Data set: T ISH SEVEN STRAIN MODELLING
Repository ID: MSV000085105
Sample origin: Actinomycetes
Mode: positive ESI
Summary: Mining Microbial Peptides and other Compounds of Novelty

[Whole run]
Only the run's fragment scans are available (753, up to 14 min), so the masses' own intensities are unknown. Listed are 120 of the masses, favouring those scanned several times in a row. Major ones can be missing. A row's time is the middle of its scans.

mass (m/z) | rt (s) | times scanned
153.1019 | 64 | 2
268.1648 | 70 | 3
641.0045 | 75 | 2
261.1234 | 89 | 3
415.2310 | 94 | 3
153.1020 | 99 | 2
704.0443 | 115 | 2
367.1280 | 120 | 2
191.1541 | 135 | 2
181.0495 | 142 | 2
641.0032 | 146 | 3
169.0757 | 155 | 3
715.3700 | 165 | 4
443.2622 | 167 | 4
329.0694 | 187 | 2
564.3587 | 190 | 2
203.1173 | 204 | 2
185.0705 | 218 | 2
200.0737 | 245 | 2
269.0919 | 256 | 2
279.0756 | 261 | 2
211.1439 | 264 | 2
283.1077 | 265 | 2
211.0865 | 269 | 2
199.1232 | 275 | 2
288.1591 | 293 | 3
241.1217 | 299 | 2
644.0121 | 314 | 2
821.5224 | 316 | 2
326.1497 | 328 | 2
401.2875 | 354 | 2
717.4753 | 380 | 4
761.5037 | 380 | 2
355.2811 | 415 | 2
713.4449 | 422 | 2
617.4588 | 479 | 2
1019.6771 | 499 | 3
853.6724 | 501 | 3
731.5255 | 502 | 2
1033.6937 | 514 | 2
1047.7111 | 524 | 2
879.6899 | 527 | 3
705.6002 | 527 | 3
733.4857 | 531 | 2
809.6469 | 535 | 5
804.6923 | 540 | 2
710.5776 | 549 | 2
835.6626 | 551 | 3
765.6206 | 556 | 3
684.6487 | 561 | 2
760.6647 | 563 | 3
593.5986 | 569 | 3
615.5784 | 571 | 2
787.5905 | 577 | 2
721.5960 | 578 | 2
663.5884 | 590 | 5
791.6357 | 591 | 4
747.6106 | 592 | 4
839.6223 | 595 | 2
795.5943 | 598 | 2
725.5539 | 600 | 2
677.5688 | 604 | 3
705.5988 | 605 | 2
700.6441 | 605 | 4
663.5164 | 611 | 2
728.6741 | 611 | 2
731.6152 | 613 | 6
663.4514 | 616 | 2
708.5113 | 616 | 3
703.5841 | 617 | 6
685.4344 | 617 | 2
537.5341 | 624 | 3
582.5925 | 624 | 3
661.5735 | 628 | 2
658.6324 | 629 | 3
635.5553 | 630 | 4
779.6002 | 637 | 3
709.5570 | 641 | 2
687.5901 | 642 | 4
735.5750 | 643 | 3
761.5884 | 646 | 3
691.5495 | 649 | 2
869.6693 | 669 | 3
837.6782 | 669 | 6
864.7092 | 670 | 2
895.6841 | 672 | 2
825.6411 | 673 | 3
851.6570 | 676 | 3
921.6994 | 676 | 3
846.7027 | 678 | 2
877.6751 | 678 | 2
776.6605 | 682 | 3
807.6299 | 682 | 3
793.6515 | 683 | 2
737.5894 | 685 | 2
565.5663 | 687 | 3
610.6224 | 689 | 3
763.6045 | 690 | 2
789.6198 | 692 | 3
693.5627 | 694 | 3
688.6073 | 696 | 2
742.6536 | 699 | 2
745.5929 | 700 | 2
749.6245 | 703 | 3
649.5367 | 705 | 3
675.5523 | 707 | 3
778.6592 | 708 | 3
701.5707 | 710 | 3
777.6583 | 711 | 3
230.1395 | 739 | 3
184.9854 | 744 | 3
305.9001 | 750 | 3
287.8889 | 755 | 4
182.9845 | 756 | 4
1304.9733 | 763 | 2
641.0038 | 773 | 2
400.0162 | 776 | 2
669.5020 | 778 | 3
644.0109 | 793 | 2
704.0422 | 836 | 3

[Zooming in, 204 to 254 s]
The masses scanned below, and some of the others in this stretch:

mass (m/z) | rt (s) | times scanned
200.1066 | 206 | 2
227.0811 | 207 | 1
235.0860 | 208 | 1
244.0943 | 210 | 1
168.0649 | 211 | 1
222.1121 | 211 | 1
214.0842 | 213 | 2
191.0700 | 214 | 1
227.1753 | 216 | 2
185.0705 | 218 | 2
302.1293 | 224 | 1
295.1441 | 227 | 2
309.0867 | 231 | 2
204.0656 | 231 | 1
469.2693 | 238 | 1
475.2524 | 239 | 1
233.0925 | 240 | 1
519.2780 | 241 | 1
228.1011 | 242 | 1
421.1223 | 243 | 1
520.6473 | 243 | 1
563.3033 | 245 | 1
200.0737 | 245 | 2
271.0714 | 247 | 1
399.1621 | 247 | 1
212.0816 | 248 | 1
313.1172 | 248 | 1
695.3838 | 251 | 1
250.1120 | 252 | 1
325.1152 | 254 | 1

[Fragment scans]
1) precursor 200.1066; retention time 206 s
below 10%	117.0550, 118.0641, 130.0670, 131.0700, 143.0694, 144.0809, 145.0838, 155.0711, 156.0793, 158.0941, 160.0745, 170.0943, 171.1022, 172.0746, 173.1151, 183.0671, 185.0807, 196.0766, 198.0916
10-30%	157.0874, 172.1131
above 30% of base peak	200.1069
Likely formula C13H13NO ([M+H]+, ion C13H14NO+). (p = 0.84).
Peaks: m/z 118.0641 C8H8N+ loss of C5H6O | m/z 144.0809 C10H10N+ loss of C3H4O | m/z 156.0793 C11H10N+ loss of C2H4O | m/z 160.0745 C10H10NO+ loss of C3H4 | m/z 172.0746 C11H10NO+ loss of C2H4 | m/z 172.1131 C12H14N+ loss of CO | m/z 200.1069 C13H14NO+ precursor

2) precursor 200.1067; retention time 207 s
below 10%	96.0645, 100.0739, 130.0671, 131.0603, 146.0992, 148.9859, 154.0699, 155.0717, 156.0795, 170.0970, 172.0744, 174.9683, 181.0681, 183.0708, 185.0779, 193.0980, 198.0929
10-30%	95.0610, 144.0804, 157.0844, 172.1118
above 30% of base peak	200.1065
Likely formula C13H13NO ([M+H]+, ion C13H14NO+).

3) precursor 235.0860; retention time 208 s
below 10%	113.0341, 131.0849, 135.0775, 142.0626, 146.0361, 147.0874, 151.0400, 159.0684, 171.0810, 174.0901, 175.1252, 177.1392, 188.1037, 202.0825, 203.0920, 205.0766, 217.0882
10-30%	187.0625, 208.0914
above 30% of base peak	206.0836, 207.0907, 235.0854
Best ion formula, uncertain: C15H11N2O+. This spectrum alone may not be enough to confirm it. (p = 0.62).
Peaks: m/z 205.0766 C14H9N2+ loss of CH2O | m/z 207.0907 C14H11N2+ loss of CO | m/z 235.0854 C15H11N2O+ precursor

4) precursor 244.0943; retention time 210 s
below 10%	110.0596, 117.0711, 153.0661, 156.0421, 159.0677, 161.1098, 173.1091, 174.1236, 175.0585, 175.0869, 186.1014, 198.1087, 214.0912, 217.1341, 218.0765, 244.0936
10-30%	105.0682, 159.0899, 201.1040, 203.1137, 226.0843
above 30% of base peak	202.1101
Best ion formula, uncertain: C12H15NNaO3+. Another ion of the same compound would help confirm this. Some main peaks are unassigned, so the spectrum may be mixed.

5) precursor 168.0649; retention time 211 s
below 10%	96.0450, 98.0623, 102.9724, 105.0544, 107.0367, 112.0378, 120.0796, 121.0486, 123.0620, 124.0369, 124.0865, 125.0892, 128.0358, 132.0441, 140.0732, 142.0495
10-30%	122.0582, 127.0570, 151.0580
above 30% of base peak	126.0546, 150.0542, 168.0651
Neutral losses: H2O to 150.0542, C2H2O to 126.0546, CH2O2 to 122.0582. Ranked ion formulas (unconfirmed): C8H10NO3+, score 0.92. If right, neutral C8H9NO3, [M+H]+. Under C8H10NO3+: fragment formulas: 150.0542 C8H8NO2+, 142.0495 C6H8NO3+, 126.0546 C6H8NO2+.

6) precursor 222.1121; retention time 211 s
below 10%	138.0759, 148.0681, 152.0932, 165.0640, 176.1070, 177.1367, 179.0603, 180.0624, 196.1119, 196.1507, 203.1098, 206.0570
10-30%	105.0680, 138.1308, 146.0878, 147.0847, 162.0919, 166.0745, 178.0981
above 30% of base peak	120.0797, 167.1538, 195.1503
Likely formula C12H15NO3 ([M+H]+, ion C12H16NO3+). Some main peaks are unassigned, so the spectrum may be mixed.

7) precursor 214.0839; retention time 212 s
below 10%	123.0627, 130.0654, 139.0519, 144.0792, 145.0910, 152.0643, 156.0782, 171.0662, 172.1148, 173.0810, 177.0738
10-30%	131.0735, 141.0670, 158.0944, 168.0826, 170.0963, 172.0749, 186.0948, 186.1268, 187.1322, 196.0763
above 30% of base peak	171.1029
Small ions: 130.0654 C9H8N+.

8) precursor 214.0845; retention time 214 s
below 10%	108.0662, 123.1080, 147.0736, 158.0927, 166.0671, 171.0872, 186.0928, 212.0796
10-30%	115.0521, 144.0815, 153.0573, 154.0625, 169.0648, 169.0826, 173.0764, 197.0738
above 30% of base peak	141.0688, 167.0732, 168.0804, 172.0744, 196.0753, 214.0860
Best ion formula, uncertain: C13H12NO2+. (p = 0.86).
Peaks: m/z 141.0688 C11H9+ loss of C2H3NO2 | m/z 144.0815 C10H10N+ loss of C3H2O2 | m/z 168.0804 C12H10N+ loss of CH2O2 | m/z 169.0648 C12H9O+ loss of CH3NO | m/z 172.0744 C11H10NO+ loss of C2H2O | m/z 196.0753 C13H10NO+ loss of H2O

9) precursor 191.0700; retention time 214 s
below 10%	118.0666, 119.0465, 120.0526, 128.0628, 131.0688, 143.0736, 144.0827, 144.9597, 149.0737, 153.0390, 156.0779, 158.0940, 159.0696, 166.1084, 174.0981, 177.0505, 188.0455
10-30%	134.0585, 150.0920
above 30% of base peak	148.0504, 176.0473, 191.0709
Likely formula C11H10O3 ([M+H]+, ion C11H11O3+). (p = 0.83)

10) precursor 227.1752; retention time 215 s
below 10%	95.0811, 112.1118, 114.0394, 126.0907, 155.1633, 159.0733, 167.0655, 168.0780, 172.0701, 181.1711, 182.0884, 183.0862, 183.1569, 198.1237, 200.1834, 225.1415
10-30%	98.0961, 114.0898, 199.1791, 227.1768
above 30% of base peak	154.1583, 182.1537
Likely formula C12H22N2O2 ([M+H]+, ion C12H23N2O2+). (p = 0.95). Likely class: Carboxylic acids and derivatives.
Ranked candidates for C12H22N2O2 [M+H]+: 49% Cyclo(L-leucyl-leucyl), CC(C)CC1NC(=O)C(CC(C)C)NC1=O | 6% Cyclo-(Leu-Ile), CCC(C)C1N=C(O)C(CC(C)C)N=C1O | 5% cyclo(L-isoleucyl-isoleucyl), CCC(C)C1NC(=O)C(C(C)CC)NC1=O | 40% not listed
Peaks: m/z 98.0961 C6H12N+ loss of C6H11NO2 | m/z 112.1118 C7H14N+ loss of C5H9NO2 | m/z 114.0898 C6H12NO+ loss of C6H11NO | m/z 126.0907 C7H12NO+ loss of C5H11NO | m/z 154.1583 C10H20N+ loss of C2H3NO2 | m/z 182.1537 C11H20NO+ loss of CH3NO | m/z 199.1791 C11H23N2O+ loss of CO | m/z 227.1768 C12H23N2O2+ precursor

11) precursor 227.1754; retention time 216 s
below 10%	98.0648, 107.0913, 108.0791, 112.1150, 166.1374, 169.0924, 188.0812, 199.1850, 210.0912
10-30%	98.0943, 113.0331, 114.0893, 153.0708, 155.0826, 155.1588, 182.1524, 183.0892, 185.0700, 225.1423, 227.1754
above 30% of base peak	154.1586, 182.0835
Best ion formula, uncertain: C12H23N2O2+. Some main peaks are unassigned, so the spectrum may be mixed.

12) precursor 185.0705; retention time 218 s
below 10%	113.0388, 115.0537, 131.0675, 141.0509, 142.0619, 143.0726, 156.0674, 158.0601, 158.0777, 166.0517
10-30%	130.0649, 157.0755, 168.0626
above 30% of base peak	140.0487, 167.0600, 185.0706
Likely formula C11H8N2O ([M+H]+, ion C11H9N2O+). (p = 0.98).
Peaks: m/z 130.0649 C9H8N+ loss of C2HNO | m/z 140.0487 C10H6N+ loss of CH3NO | m/z 157.0755 C10H9N2+ loss of CO | m/z 167.0600 C11H7N2+ loss of H2O | m/z 185.0706 C11H9N2O+ precursor

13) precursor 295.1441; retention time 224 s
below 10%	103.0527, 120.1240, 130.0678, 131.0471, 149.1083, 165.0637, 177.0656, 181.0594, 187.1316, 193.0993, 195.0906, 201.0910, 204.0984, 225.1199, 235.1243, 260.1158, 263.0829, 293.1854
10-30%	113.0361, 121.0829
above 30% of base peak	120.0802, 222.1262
Likely formula C18H18N2O2 ([M+H]+, ion C18H19N2O2+). (p = 0.88).
Peaks: m/z 103.0527 C8H7+ loss of C10H12N2O2 | m/z 120.0802 C8H10N+ loss of C10H9NO2 | m/z 149.1083 C9H13N2+ loss of C9H6O2 | m/z 177.0656 C9H9N2O2+ loss of C9H10 | m/z 193.0993 C15H13+ loss of C3H6N2O2 | m/z 195.0906 C13H11N2+ loss of C5H8O2 | m/z 201.0910 C13H13O2+ loss of C5H6N2 | m/z 222.1262 C16H16N+ loss of C2H3NO2 | m/z 235.1243 C16H15N2+ loss of C2H4O2

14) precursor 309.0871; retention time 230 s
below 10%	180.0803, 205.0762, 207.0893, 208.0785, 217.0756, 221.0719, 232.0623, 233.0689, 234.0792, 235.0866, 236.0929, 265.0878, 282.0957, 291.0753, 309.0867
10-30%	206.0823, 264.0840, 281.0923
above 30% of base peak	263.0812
[M+H]+ of C17H12N2O4, probably Flazin, O=C(O)c1cc2c([nH]c3ccccc32)c(-c2ccc(CO)o2)n1. (p = 0.81). Likely class: Harmala alkaloids.
Ranked candidates for C17H12N2O4 [M+H]+: 81% Flazin, O=C(O)c1cc2c([nH]c3ccccc32)c(-c2ccc(CO)o2)n1 | 19% not listed
Peaks: m/z 205.0762 C14H9N2+ loss of C3H4O4 | m/z 235.0866 C15H11N2O+ loss of C2H2O3 | m/z 263.0812 C16H11N2O2+ loss of CH2O2 | m/z 281.0923 C16H13N2O3+ loss of CO | m/z 309.0867 C17H13N2O4+ precursor

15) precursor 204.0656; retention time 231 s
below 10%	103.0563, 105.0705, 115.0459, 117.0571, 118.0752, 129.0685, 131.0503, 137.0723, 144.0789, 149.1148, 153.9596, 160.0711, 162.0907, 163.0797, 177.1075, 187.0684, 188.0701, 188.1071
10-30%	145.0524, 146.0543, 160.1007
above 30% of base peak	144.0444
Likely formula C11H9NO3 ([M+H]+, ion C11H10NO3+). (p = 0.84).
Peaks: m/z 105.0705 C8H9+ loss of C3HNO3 | m/z 129.0685 C10H9+ loss of CHNO3 | m/z 144.0444 C9H6NO+ loss of C2H4O2

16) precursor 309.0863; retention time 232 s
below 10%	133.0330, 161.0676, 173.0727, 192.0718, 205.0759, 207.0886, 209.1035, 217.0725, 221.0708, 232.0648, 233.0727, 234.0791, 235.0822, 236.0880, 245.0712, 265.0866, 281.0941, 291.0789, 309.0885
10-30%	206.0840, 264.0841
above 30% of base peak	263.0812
[M+H]+ of C17H12N2O4, probably Flazin, O=C(O)c1cc2c([nH]c3ccccc32)c(-c2ccc(CO)o2)n1. (p = 0.80). Likely class: Harmala alkaloids.
Ranked candidates for C17H12N2O4 [M+H]+: 80% Flazin, O=C(O)c1cc2c([nH]c3ccccc32)c(-c2ccc(CO)o2)n1 | 20% not listed
Peaks: m/z 205.0759 C14H9N2+ loss of C3H4O4 | m/z 263.0812 C16H11N2O2+ loss of CH2O2 | m/z 309.0885 C17H13N2O4+ precursor

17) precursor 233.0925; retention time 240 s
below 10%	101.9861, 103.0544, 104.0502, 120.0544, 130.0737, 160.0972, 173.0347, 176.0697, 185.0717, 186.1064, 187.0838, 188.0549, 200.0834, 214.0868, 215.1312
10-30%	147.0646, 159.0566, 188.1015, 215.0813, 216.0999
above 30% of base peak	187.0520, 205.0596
Tentatively nalidixic acid, CCn1cc(C(=O)O)c(=O)c2ccc(C)nc21 (C12H12N2O3, [M+H]+). (p = 0.58). Likely class: Diazanaphthalenes.
Ranked candidates for C12H12N2O3 [M+H]+: 58% nalidixic acid, CCn1cc(C(=O)O)c(=O)c2ccc(C)nc21 | 42% not listed
Peaks: m/z 103.0544 C8H7+ loss of C4H6N2O3 | m/z 104.0502 C7H6N+ loss of C5H7NO3 | m/z 173.0347 C9H5N2O2+ loss of C3H8O | m/z 176.0697 C10H10NO2+ loss of C2H3NO | m/z 185.0717 C11H9N2O+ loss of CH4O2 | m/z 205.0596 C10H9N2O3+ loss of C2H4 | m/z 215.0813 C12H11N2O2+ loss of H2O

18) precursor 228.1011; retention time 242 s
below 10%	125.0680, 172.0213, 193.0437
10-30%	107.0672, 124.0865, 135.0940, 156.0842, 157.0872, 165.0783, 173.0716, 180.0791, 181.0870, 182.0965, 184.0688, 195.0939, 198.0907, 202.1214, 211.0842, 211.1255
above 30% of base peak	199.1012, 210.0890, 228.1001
Likely formula C14H13NO2 ([M+H]+, ion C14H14NO2+).

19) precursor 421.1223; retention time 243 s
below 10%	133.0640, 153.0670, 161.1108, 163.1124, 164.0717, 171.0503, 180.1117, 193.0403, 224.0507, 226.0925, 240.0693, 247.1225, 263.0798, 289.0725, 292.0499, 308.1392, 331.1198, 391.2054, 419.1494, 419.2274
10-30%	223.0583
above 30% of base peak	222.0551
Best ion formula, uncertain: C18H26N2NaO4S2+. (p = 0.71).
Peaks: m/z 240.0693 C11H14NO3S+ loss of C7H12NNaOS

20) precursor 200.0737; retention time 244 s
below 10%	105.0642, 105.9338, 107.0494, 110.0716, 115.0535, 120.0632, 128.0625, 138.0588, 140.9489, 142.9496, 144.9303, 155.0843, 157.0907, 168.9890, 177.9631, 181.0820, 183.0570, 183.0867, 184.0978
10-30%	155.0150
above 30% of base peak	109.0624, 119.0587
Ion formula C9H14NO2S+; adduct and structure open. Some main peaks are unassigned, so the spectrum may be mixed.

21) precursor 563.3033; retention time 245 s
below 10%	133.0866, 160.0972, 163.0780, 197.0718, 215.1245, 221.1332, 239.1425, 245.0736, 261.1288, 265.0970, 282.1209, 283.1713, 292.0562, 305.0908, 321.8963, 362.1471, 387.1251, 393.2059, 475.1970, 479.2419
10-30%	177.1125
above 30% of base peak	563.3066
Likely formula C25H48O12 ([M+Na]+, ion C25H48NaO12+). Another ion of the same compound would help confirm this. (p = 0.84).
Peaks: m/z 133.0866 C6H13O3+ | m/z 177.1125 C8H17O4+ | m/z 215.1245 C9H20NaO4+ | m/z 221.1332 C17H17+ | m/z 239.1425 C17H19O+ | m/z 393.2059 C16H34NaO9+ loss of C9H14O3 | m/z 479.2419 C20H40NaO11+ loss of C5H8O | m/z 563.3066 C25H48NaO12+ precursor

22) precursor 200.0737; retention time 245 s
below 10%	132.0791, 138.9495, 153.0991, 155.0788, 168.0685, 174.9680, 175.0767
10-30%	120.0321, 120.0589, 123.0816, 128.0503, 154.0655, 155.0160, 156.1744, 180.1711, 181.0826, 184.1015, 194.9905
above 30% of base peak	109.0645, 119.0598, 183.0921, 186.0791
Ion formula C9H14NO2S+; adduct and structure open. A better scan would help confirm this. Some main peaks are unassigned, so the spectrum may be mixed.

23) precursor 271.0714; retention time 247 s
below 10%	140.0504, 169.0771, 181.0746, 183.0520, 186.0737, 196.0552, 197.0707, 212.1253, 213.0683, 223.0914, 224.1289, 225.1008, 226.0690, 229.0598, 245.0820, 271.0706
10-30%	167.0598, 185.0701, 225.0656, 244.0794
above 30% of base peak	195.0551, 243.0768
Likely formula C14H10N2O4 ([M+H]+, ion C14H11N2O4+). (p = 0.97). Likely class: Harmala alkaloids.
Ranked candidates for C14H10N2O4 [M+H]+: 9% O=C(O)c1cc2c([nH]c3ccccc32)c(C(=O)CO)n1 (in silico) | 6% COC(=O)c1cc2c([nH]c3ccccc32)c(C(=O)O)n1 | 3% 1-methoxycarbonyl-9H-pyrido[3,4-b]indole-3-carboxylic acid, COC(=O)c1nc(C(=O)O)cc2c1[nH]c1ccccc12 | 82% not listed
Peaks: m/z 167.0598 C11H7N2+ loss of C3H4O4 | m/z 181.0746 C12H9N2+ loss of C2H2O4 | m/z 185.0701 C11H9N2O+ loss of C3H2O3 | m/z 195.0551 C12H7N2O+ loss of C2H4O3 | m/z 197.0707 C12H9N2O+ loss of C2H2O3 | m/z 225.0656 C13H9N2O2+ loss of CH2O2 | m/z 229.0598 C12H9N2O3+ loss of C2H2O | m/z 243.0768 C13H11N2O3+ loss of CO | m/z 271.0706 C14H11N2O4+ precursor

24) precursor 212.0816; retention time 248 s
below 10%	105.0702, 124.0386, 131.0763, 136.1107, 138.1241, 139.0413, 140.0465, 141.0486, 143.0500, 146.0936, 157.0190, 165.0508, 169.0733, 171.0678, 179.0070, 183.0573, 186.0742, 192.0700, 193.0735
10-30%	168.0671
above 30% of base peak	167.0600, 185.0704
Likely formula C12H9N3O ([M+H]+, ion C12H10N3O+). (p = 0.93).
Ranked candidates for C12H9N3O [M+H]+: 45% 9H-Pyrido[3,4-b]indole-1-carboxamide, NC(=O)c1nccc2c1[nH]c1ccccc12 | 14% 9H-pyrido[3,4-b]indole-3-carboxamide, NC(=O)c1cc2c(cn1)[nH]c1ccccc12 | 4% 1H-indeno[1,2-b]pyrazine-2-carboxamide, NC(=O)c1cnc2c3ccccc3cc-2[nH]1 | 37% not listed
Peaks: m/z 167.0600 C11H7N2+ loss of CH3NO | m/z 185.0704 C11H9N2O+ loss of HCN

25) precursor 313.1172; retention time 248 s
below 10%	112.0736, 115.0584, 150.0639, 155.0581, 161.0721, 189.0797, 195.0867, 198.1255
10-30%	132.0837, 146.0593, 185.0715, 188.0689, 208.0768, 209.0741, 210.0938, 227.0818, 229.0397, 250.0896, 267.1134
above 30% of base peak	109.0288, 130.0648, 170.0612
Likely formula C17H16N2O4 ([M+H]+, ion C17H17N2O4+). (p = 0.99). Likely class: Carboxylic acids and derivatives.
Ranked candidates for C17H16N2O4 [M+H]+: 44% Cc1ccc(C(=O)NC(Cc2c[nH]c3ccccc23)C(=O)O)o1 | 16% Cc1occc1C(=O)NC(Cc1c[nH]c2ccccc12)C(=O)O | 40% not listed
Peaks: m/z 109.0288 C6H5O2+ | m/z 130.0648 C9H8N+ loss of C8H9NO4 | m/z 146.0593 C9H8NO+ loss of C8H9NO3 | m/z 185.0715 C11H9N2O+ loss of C6H8O3 | m/z 188.0689 C11H10NO2+ loss of C6H7NO2 | m/z 208.0768 C14H10NO+ loss of C3H7NO3 | m/z 227.0818 C13H11N2O2+ loss of C4H6O2 | m/z 267.1134 C16H15N2O2+ loss of CH2O2

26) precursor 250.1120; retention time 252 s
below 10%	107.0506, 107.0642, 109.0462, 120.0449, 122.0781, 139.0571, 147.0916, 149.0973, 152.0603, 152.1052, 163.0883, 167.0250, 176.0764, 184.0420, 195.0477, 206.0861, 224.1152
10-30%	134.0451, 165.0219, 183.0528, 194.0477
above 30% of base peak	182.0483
Likely formula C11H15N5S ([M+H]+, ion C11H16N5S+). (p = 0.95). Likely class: Imidazopyrimidines.
Ranked candidates for C11H15N5S [M+H]+: 34% N-(3-methylbut-2-enyl)-2-methylsulfanyl-7H-purin-6-amine, CSc1nc(NCC=C(C)C)c2[nH]cnc2n1 | 66% not listed
Peaks: m/z 134.0451 C5H4N5+ loss of C6H12S | m/z 165.0219 C6H5N4S+ loss of C5H11N | m/z 182.0483 C6H8N5S+ loss of C5H8 | m/z 194.0477 C7H8N5S+ loss of C4H8

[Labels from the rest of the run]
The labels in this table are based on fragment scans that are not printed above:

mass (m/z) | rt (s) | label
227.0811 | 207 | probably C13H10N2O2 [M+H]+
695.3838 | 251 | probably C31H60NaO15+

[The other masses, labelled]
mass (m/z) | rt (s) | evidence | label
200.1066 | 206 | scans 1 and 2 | probably C13H13NO [M+H]+
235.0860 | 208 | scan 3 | tentatively C15H11N2O+
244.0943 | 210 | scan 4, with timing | probably [M+Na]+ of the molecule that gives 222.1121 (C12H15NO3)
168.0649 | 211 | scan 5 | unknown
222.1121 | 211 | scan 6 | probably C12H15NO3 [M+H]+ (the spectrum may be mixed)
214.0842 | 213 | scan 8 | tentatively C13H12NO2+
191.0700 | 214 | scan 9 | probably C11H10O3 [M+H]+
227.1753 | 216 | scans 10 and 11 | probably C12H22N2O2 [M+H]+
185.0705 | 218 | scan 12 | probably C11H8N2O [M+H]+
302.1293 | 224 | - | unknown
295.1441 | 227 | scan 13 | probably C18H18N2O2 [M+H]+
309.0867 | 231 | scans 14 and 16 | likely Flazin, C17H12N2O4 [M+H]+
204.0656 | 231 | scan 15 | probably C11H9NO3 [M+H]+
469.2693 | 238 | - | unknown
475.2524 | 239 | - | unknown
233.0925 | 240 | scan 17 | tentatively nalidixic acid, C12H12N2O3 [M+H]+
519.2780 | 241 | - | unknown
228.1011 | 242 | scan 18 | probably C14H13NO2 [M+H]+
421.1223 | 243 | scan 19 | tentatively C18H26N2NaO4S2+
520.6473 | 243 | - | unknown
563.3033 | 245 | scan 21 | probably C25H48O12 [M+Na]+
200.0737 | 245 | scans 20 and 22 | probably C9H14NO2S+ (the spectrum may be mixed)
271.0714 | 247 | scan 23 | probably C14H10N2O4 [M+H]+
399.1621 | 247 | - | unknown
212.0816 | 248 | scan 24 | probably C12H9N3O [M+H]+
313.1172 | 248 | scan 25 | probably C17H16N2O4 [M+H]+
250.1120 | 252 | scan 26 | probably C11H15N5S [M+H]+
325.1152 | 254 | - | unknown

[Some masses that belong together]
- At 211 s, 2 masses probably come from one molecule, C12H15NO3: 222.1121 [M+H]+ and 244.0943 [M+Na]+.